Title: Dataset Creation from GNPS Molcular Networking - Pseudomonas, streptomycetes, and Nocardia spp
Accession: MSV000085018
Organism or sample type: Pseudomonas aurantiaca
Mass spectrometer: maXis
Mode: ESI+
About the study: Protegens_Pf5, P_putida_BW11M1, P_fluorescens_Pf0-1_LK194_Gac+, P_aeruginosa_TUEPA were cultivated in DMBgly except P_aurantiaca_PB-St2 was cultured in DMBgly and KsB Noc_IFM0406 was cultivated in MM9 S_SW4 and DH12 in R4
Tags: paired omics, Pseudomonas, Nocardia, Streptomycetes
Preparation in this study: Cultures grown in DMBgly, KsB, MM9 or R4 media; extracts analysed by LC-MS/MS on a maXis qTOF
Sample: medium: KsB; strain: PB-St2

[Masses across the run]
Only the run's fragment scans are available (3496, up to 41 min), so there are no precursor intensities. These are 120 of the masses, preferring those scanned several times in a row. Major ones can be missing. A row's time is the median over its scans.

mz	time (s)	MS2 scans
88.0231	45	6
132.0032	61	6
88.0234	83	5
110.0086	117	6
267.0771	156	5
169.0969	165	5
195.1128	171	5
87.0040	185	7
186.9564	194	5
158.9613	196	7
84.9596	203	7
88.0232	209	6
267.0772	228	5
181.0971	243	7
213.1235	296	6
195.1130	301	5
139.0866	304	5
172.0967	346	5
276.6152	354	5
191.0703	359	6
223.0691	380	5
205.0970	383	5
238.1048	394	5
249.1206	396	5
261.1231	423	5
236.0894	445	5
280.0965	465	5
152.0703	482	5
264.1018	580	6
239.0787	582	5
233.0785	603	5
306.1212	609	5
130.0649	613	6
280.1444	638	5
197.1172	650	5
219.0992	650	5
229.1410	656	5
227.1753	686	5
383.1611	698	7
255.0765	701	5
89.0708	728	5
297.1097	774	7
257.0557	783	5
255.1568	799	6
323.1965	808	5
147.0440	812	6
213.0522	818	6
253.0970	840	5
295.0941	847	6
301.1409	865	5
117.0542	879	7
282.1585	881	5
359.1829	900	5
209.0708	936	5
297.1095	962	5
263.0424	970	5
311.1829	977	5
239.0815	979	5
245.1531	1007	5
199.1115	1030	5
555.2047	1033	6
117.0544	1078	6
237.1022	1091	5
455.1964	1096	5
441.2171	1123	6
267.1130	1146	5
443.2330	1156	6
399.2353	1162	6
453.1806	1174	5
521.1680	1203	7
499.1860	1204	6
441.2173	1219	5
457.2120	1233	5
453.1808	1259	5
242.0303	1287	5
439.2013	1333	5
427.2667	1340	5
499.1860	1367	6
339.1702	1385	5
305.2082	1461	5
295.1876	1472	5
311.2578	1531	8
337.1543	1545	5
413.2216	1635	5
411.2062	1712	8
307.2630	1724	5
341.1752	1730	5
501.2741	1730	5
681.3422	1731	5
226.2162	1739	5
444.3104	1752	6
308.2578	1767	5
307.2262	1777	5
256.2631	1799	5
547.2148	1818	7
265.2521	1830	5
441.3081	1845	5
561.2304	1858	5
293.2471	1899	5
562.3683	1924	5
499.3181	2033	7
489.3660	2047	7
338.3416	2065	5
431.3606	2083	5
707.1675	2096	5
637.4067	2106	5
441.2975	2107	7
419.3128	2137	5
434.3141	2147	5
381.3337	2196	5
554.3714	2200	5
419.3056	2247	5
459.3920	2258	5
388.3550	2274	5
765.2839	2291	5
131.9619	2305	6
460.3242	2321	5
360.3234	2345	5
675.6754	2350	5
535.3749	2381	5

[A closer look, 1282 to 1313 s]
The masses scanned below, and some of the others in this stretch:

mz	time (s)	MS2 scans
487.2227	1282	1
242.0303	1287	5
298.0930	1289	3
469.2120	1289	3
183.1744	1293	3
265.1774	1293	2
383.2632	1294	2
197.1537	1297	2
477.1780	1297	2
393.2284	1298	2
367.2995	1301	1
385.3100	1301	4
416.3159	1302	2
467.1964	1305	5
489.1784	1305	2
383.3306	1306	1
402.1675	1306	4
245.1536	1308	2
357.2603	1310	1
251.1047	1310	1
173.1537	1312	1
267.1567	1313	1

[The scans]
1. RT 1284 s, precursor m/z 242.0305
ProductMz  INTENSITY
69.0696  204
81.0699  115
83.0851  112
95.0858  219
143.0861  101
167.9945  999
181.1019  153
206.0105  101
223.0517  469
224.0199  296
Likely formula C10H11NO2S2 ([M+H]+, ion C10H12NO2S2+). Class: Benzothiazoles.
Possible structures for C10H11NO2S2 [M+H]+ (probability): 3-(1,3-benzothiazol-2-ylsulfanyl)propane-1,2-diol, OCC(O)CSc1nc2ccccc2s1: 0.32; other: 0.68
Peak formulas, by exact mass: 69.0696 = C5H9+; 81.0699 = C6H9+; 95.0858 = C7H11+; 167.9945 = C7H6NS2+; 206.0105 = C10H8NS2+; 224.0199 = C10H10NOS2+

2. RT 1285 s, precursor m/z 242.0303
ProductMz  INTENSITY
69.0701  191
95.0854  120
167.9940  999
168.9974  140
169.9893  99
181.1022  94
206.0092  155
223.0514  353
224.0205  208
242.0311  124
Likely formula C10H11NO2S2 ([M+H]+, ion C10H12NO2S2+).
Possible structures for C10H11NO2S2 [M+H]+ (probability): 3-(1,3-benzothiazol-2-ylsulfanyl)propane-1,2-diol, OCC(O)CSc1nc2ccccc2s1: 0.32; other: 0.68
Peak formulas, by exact mass: 69.0701 = C5H9+; 95.0854 = C7H11+; 167.9940 = C7H6NS2+; 206.0092 = C10H8NS2+; 224.0205 = C10H10NOS2+; 242.0311 = C10H12NO2S2+ precursor

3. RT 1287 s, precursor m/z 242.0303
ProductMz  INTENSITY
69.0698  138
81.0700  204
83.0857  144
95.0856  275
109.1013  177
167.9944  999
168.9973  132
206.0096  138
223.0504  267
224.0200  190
Tentatively 3-(1,3-benzothiazol-2-ylsulfanyl)propane-1,2-diol, OCC(O)CSc1nc2ccccc2s1 or a related isomer (C10H11NO2S2, [M+H]+). Class: Benzothiazoles.
Possible structures for C10H11NO2S2 [M+H]+ (probability): 3-(1,3-benzothiazol-2-ylsulfanyl)propane-1,2-diol, OCC(O)CSc1nc2ccccc2s1: 0.32; other: 0.68
Peak formulas, by exact mass: 69.0698 = C5H9+; 81.0700 = C6H9+; 95.0856 = C7H11+; 167.9944 = C7H6NS2+; 206.0096 = C10H8NS2+; 224.0200 = C10H10NOS2+

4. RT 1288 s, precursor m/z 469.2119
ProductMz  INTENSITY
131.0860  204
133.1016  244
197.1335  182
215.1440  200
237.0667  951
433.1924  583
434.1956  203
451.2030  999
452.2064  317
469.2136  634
Composition C29H29N2O4+; not identified further.
Peak formulas, by exact mass: 131.0860 = C10H11+; 133.1016 = C10H13+; 197.1335 = C15H17+; 215.1440 = C15H19O+; 237.0667 = C14H9N2O2+; 433.1924 = C29H25N2O2+; 451.2030 = C29H27N2O3+; 469.2136 = C29H29N2O4+ precursor

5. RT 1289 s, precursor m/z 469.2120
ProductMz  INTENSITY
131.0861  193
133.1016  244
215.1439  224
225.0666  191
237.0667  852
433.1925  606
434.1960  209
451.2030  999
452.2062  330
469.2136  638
Composition C29H29N2O4+; not identified further.
Peak formulas, by exact mass: 131.0861 = C10H11+; 133.1016 = C10H13+; 215.1439 = C15H19O+; 225.0666 = C13H9N2O2+; 237.0667 = C14H9N2O2+; 433.1925 = C29H25N2O2+; 451.2030 = C29H27N2O3+; 469.2136 = C29H29N2O4+ precursor

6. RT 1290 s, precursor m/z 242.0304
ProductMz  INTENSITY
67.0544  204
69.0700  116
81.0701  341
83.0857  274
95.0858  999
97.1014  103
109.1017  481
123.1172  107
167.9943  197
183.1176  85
Likely formula C10H11NO2S2 ([M+H]+, ion C10H12NO2S2+). Class: Benzothiazoles.
Possible structures for C10H11NO2S2 [M+H]+ (probability): 3-(1,3-benzothiazol-2-ylsulfanyl)propane-1,2-diol, OCC(O)CSc1nc2ccccc2s1: 0.32; other: 0.68
Peak formulas, by exact mass: 67.0544 = C5H7+; 69.0700 = C5H9+; 81.0701 = C6H9+; 95.0858 = C7H11+; 167.9943 = C7H6NS2+

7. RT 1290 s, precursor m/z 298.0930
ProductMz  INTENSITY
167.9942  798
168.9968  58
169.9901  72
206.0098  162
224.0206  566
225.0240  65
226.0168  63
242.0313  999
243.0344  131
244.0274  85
Neutral losses: C4H8 to 242.0313. Tentative formulas, best first: C14H20NO2S2+, score 0.22. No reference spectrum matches.

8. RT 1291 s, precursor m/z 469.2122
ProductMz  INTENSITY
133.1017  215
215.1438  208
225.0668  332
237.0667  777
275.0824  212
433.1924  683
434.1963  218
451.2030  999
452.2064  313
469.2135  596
Composition C29H29N2O4+; not identified further.
Peak formulas, by exact mass: 133.1017 = C10H13+; 215.1438 = C15H19O+; 225.0668 = C13H9N2O2+; 237.0667 = C14H9N2O2+; 275.0824 = C17H11N2O2+; 433.1924 = C29H25N2O2+; 451.2030 = C29H27N2O3+; 469.2135 = C29H29N2O4+ precursor

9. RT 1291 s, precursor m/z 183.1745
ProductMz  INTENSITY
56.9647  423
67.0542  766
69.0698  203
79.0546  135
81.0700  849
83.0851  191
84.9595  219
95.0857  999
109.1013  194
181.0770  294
Likely formula C12H22O ([M+H]+, ion C12H23O+).
Peak formulas, by exact mass: 67.0542 = C5H7+; 69.0698 = C5H9+; 79.0546 = C6H7+; 81.0700 = C6H9+; 83.0851 = C6H11+; 95.0857 = C7H11+; 109.1013 = C8H13+

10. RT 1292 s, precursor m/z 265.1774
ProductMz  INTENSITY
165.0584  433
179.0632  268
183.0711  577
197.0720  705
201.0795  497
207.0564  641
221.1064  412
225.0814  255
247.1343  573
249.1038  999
No formula scored well. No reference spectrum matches.

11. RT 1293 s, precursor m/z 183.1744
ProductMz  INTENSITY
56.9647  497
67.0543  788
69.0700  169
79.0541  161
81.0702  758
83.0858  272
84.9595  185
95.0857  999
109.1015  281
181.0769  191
Likely formula C12H22O ([M+H]+, ion C12H23O+).
Peak formulas, by exact mass: 67.0543 = C5H7+; 69.0700 = C5H9+; 79.0541 = C6H7+; 81.0702 = C6H9+; 83.0858 = C6H11+; 95.0857 = C7H11+; 109.1015 = C8H13+

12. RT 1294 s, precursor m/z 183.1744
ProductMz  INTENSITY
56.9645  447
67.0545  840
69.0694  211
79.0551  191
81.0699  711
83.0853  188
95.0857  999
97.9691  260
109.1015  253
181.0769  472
Likely formula C12H22O ([M+H]+, ion C12H23O+).
Peak formulas, by exact mass: 67.0545 = C5H7+; 69.0694 = C5H9+; 79.0551 = C6H7+; 81.0699 = C6H9+; 83.0853 = C6H11+; 95.0857 = C7H11+; 109.1015 = C8H13+

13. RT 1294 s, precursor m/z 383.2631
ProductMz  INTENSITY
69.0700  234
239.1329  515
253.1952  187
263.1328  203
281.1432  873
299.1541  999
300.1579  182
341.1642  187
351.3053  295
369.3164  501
Ion formula probably C18H39O8+. This spectrum alone may not be enough to confirm it. Much of the strong signal is not assigned to this ion.

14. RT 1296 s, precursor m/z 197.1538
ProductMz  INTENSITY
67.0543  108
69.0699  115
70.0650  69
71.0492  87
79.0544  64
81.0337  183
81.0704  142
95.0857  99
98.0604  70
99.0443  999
Likely formula C12H20O2 ([M+H]+, ion C12H21O2+).
Peak formulas, by exact mass: 67.0543 = C5H7+; 69.0699 = C5H9+; 71.0492 = C4H7O+; 79.0544 = C6H7+; 81.0337 = C5H5O+; 81.0704 = C6H9+; 95.0857 = C7H11+; 99.0443 = C5H7O2+

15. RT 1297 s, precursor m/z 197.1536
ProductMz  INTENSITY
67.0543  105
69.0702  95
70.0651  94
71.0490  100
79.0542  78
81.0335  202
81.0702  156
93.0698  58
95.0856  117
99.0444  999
Likely formula C12H20O2 ([M+H]+, ion C12H21O2+).
Peak formulas, by exact mass: 67.0543 = C5H7+; 69.0702 = C5H9+; 71.0490 = C4H7O+; 79.0542 = C6H7+; 81.0335 = C5H5O+; 81.0702 = C6H9+; 93.0698 = C7H9+; 95.0856 = C7H11+; 99.0444 = C5H7O2+

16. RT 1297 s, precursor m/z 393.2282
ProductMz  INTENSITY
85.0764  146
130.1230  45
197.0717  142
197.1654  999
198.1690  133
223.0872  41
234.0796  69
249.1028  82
Tentative formulas, best first: C23H29N4O2+, score 0.56. If right, neutral C23H28N4O2, [M+H]+. Assuming C23H29N4O2+: assigned product ions: 249.1028 C16H13N2O+, 223.0872 C14H11N2O+, 197.1654 C11H21N2O+, 197.0717 C12H9N2O+, 130.1230 C7H16NO+, 85.0764 C4H9N2+. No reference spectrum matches.

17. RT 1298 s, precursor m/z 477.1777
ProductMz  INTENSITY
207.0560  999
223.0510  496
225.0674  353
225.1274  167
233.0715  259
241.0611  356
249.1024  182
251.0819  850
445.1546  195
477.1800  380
Tentative formulas, best first: C18H35N2NaO7PS+, score 0.11; C28H26N2NaO4+, score 0.08. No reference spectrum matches.

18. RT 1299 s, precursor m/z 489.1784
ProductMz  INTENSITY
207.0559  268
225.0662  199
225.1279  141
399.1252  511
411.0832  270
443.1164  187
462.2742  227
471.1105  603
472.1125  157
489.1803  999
No formula scored well. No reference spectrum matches.

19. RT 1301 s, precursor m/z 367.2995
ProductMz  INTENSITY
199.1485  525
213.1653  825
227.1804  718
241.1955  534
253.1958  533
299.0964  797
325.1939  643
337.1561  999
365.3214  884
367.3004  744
Ion formula probably C26H39O+.
Peak formulas, by exact mass: 199.1485 = C15H19+; 227.1804 = C17H23+; 241.1955 = C18H25+; 253.1958 = C19H25+; 367.3004 = C26H39O+ precursor

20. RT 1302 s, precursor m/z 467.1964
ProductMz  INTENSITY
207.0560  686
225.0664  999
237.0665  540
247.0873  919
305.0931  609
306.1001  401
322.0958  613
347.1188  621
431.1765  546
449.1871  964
Formula C29H26N2O4 ([M+H]+), rings plus double bonds: 18. No structure assigned.
Peak formulas, by exact mass: 207.0560 = C13H7N2O+; 225.0664 = C13H9N2O2+; 237.0665 = C14H9N2O2+; 247.0873 = C16H11N2O+; 305.0931 = C18H13N2O3+; 306.1001 = C18H14N2O3+•; 322.0958 = C18H14N2O4+•; 347.1188 = C24H15N2O+; 431.1765 = C29H23N2O2+; 449.1871 = C29H25N2O3+

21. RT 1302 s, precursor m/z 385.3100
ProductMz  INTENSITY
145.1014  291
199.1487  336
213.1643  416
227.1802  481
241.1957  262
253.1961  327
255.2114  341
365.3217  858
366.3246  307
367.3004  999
Likely formula C26H44O4 ([M+H-2H2O]+, ion C26H41O2+).
Possible structures for C26H44O4 [M+H-2H2O]+ (probability): CCC(=O)CCC(C)C1CCC2C3C(O)CC4CC(O)CCC4(C)C3CC(O)C12C: 0.06; CC(=O)CCCC(C)C1CCC2C3C(O)CC4CC(O)CCC4(C)C3CC(O)C12C (in silico): 0.04; other: 0.90
Peak formulas, by exact mass: 145.1014 = C11H13+; 199.1487 = C15H19+; 213.1643 = C16H21+; 227.1802 = C17H23+; 241.1957 = C18H25+; 253.1961 = C19H25+; 255.2114 = C19H27+; 367.3004 = C26H39O+

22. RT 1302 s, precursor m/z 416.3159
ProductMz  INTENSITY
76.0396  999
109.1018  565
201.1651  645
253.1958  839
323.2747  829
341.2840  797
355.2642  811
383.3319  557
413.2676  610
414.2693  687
Composition C26H42NO3+; not identified further.
Possible structures for C26H43NO4 [M+H-H2O]+ (probability): Glycolithocholic acid, CC(CCC(=O)NCC(=O)O)C1CCC2C3CCC4CC(O)CCC4(C)C3CCC12C: 0.10; other: 0.90
Peak formulas, by exact mass: 76.0396 = C2H6NO2+; 109.1018 = C8H13+; 201.1651 = C15H21+; 253.1958 = C19H25+; 323.2747 = C24H35+; 341.2840 = C24H37O+; 355.2642 = C24H35O2+

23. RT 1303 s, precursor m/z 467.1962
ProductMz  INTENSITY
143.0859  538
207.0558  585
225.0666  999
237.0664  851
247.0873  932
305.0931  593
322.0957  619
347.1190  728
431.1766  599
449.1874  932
C29H27N2O4+ fits the precursor's mass; [M+H]+ of C29H26N2O4. Structure not assigned.
Peak formulas, by exact mass: 143.0859 = C11H11+; 207.0558 = C13H7N2O+; 225.0666 = C13H9N2O2+; 237.0664 = C14H9N2O2+; 247.0873 = C16H11N2O+; 305.0931 = C18H13N2O3+; 322.0957 = C18H14N2O4+•; 347.1190 = C24H15N2O+; 431.1766 = C29H23N2O2+; 449.1874 = C29H25N2O3+

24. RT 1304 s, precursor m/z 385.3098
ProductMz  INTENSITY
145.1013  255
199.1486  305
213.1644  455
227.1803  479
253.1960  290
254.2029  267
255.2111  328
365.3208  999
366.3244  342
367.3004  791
Likely formula C26H44O4 ([M+H-2H2O]+, ion C26H41O2+). Class: Steroids and steroid derivatives.
Possible structures for C26H44O4 [M+H-2H2O]+ (probability): CCC(=O)CCC(C)C1CCC2C3C(O)CC4CC(O)CCC4(C)C3CC(O)C12C: 0.06; CC(=O)CCCC(C)C1CCC2C3C(O)CC4CC(O)CCC4(C)C3CC(O)C12C (in silico): 0.04; other: 0.90
Peak formulas, by exact mass: 145.1013 = C11H13+; 199.1486 = C15H19+; 213.1644 = C16H21+; 227.1803 = C17H23+; 253.1960 = C19H25+; 254.2029 = C19H26+•; 255.2111 = C19H27+; 367.3004 = C26H39O+

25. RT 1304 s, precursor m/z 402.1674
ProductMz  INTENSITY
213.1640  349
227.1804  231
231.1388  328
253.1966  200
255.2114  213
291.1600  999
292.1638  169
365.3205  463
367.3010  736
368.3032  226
No formula scored well. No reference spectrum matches.

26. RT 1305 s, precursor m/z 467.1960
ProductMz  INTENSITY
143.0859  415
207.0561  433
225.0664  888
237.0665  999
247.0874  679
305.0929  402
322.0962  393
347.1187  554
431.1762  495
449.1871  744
Ion C29H27N2O4+; neutral C29H26N2O4, RDBE 18; structure open.
Peak formulas, by exact mass: 143.0859 = C11H11+; 207.0561 = C13H7N2O+; 225.0664 = C13H9N2O2+; 237.0665 = C14H9N2O2+; 247.0874 = C16H11N2O+; 305.0929 = C18H13N2O3+; 322.0962 = C18H14N2O4+•; 347.1187 = C24H15N2O+; 431.1762 = C29H23N2O2+; 449.1871 = C29H25N2O3+

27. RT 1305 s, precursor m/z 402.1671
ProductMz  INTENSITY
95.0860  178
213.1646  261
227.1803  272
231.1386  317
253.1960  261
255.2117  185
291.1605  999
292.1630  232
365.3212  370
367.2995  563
Small ions: 95.0860 C7H11+. No formula scored well. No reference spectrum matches.

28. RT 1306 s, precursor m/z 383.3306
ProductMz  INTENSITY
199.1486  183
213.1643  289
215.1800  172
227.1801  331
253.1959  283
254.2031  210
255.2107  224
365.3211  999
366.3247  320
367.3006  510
Composition C27H43O+; not identified further. Class: Steroids and steroid derivatives.
Peak formulas, by exact mass: 199.1486 = C15H19+; 213.1643 = C16H21+; 215.1800 = C16H23+; 227.1801 = C17H23+; 253.1959 = C19H25+; 254.2031 = C19H26+•; 255.2107 = C19H27+; 365.3211 = C27H41+; 367.3006 = C26H39O+

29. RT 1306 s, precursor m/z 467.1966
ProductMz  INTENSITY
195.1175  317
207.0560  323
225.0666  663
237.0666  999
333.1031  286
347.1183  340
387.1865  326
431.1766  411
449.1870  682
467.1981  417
Neutral losses: H2O to 449.1870, 2 H2O to 431.1766. Tentative formulas, best first: C29H27N2O4+, score 0.86. If right, neutral C29H26N2O4, [M+H]+. Assuming C29H27N2O4+: assigned ions: 449.1870 C29H25N2O3+, 431.1766 C29H23N2O2+, 387.1865 C28H23N2+, 347.1183 C24H15N2O+, 333.1031 C23H13N2O+, 237.0666 C14H9N2O2+, 225.0666 C13H9N2O2+, 207.0560 C13H7N2O+, 195.1175 C15H15+. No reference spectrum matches.

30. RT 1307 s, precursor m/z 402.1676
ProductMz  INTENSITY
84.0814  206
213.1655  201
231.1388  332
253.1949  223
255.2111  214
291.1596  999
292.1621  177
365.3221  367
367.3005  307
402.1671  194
Small ions: 84.0814 C5H10N+. Commonly read as 84.0814 (lysine or pipecolate immonium), though other structures fit. No formula scored well. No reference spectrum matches.

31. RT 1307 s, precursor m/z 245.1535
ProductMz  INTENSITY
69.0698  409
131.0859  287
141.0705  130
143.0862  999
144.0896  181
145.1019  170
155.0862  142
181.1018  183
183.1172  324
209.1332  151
Composition C16H21O2+; not identified further.
Peak formulas, by exact mass: 69.0698 = C5H9+; 131.0859 = C10H11+; 141.0705 = C11H9+; 143.0862 = C11H11+; 145.1019 = C11H13+; 155.0862 = C12H11+; 181.1018 = C14H13+; 183.1172 = C14H15+; 209.1332 = C16H17+

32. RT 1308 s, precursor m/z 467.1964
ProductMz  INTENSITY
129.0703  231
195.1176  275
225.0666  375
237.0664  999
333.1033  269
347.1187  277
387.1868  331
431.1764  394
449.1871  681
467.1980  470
Level 4: C29H26N2O4 | [M+H]+.
Peak formulas, by exact mass: 129.0703 = C10H9+; 195.1176 = C15H15+; 225.0666 = C13H9N2O2+; 237.0664 = C14H9N2O2+; 333.1033 = C23H13N2O+; 347.1187 = C24H15N2O+; 387.1868 = C28H23N2+; 431.1764 = C29H23N2O2+; 449.1871 = C29H25N2O3+; 467.1980 = C29H27N2O4+ precursor

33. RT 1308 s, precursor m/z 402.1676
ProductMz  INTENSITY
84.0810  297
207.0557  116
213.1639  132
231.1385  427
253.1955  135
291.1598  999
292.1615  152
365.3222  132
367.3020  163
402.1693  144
Small ions: 84.0810 C5H10N+. Commonly read as 84.0810 (lysine or pipecolate immonium), though other structures fit. No formula scored well. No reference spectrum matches.

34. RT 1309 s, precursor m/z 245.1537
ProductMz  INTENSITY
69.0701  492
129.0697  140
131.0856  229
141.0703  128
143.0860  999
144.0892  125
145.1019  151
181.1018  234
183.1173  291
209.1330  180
Composition C16H21O2+; not identified further.
Peak formulas, by exact mass: 69.0701 = C5H9+; 129.0697 = C10H9+; 131.0856 = C10H11+; 141.0703 = C11H9+; 143.0860 = C11H11+; 145.1019 = C11H13+; 181.1018 = C14H13+; 183.1173 = C14H15+; 209.1330 = C16H17+

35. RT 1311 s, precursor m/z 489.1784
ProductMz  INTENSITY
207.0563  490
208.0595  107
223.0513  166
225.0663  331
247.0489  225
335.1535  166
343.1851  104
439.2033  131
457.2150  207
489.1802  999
Best formula C21H22F2N8O4 as [M+H]+; not identified further.

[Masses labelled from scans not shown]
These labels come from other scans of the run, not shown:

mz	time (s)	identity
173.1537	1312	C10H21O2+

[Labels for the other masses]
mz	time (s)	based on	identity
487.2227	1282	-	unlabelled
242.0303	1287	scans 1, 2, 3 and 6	tentatively 3-(1,3-benzothiazol-2-ylsulfanyl)propane-1,2-diol or an isomer, C10H11NO2S2 [M+H]+, usually a lab contaminant
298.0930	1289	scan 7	unlabelled
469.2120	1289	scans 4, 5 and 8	C29H29N2O4+
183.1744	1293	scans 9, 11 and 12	probably C12H22O [M+H]+
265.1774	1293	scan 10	unlabelled
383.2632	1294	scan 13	tentatively C18H39O8+ (the spectrum may be mixed)
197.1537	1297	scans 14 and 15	probably C12H20O2 [M+H]+
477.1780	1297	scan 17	unlabelled
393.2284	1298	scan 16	unlabelled
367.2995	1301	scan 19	tentatively C26H39O+
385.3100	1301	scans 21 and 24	probably C26H44O4 [M+H-2H2O]+
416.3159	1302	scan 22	C26H42NO3+
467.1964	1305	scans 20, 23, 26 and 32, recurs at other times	probably C29H26N2O4 [M+H]+ (perhaps background, or a peak's tail)
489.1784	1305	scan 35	probably C21H22F2N8O4 [M+H]+
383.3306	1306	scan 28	C27H43O+
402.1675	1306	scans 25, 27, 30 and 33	unlabelled
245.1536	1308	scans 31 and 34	C16H21O2+
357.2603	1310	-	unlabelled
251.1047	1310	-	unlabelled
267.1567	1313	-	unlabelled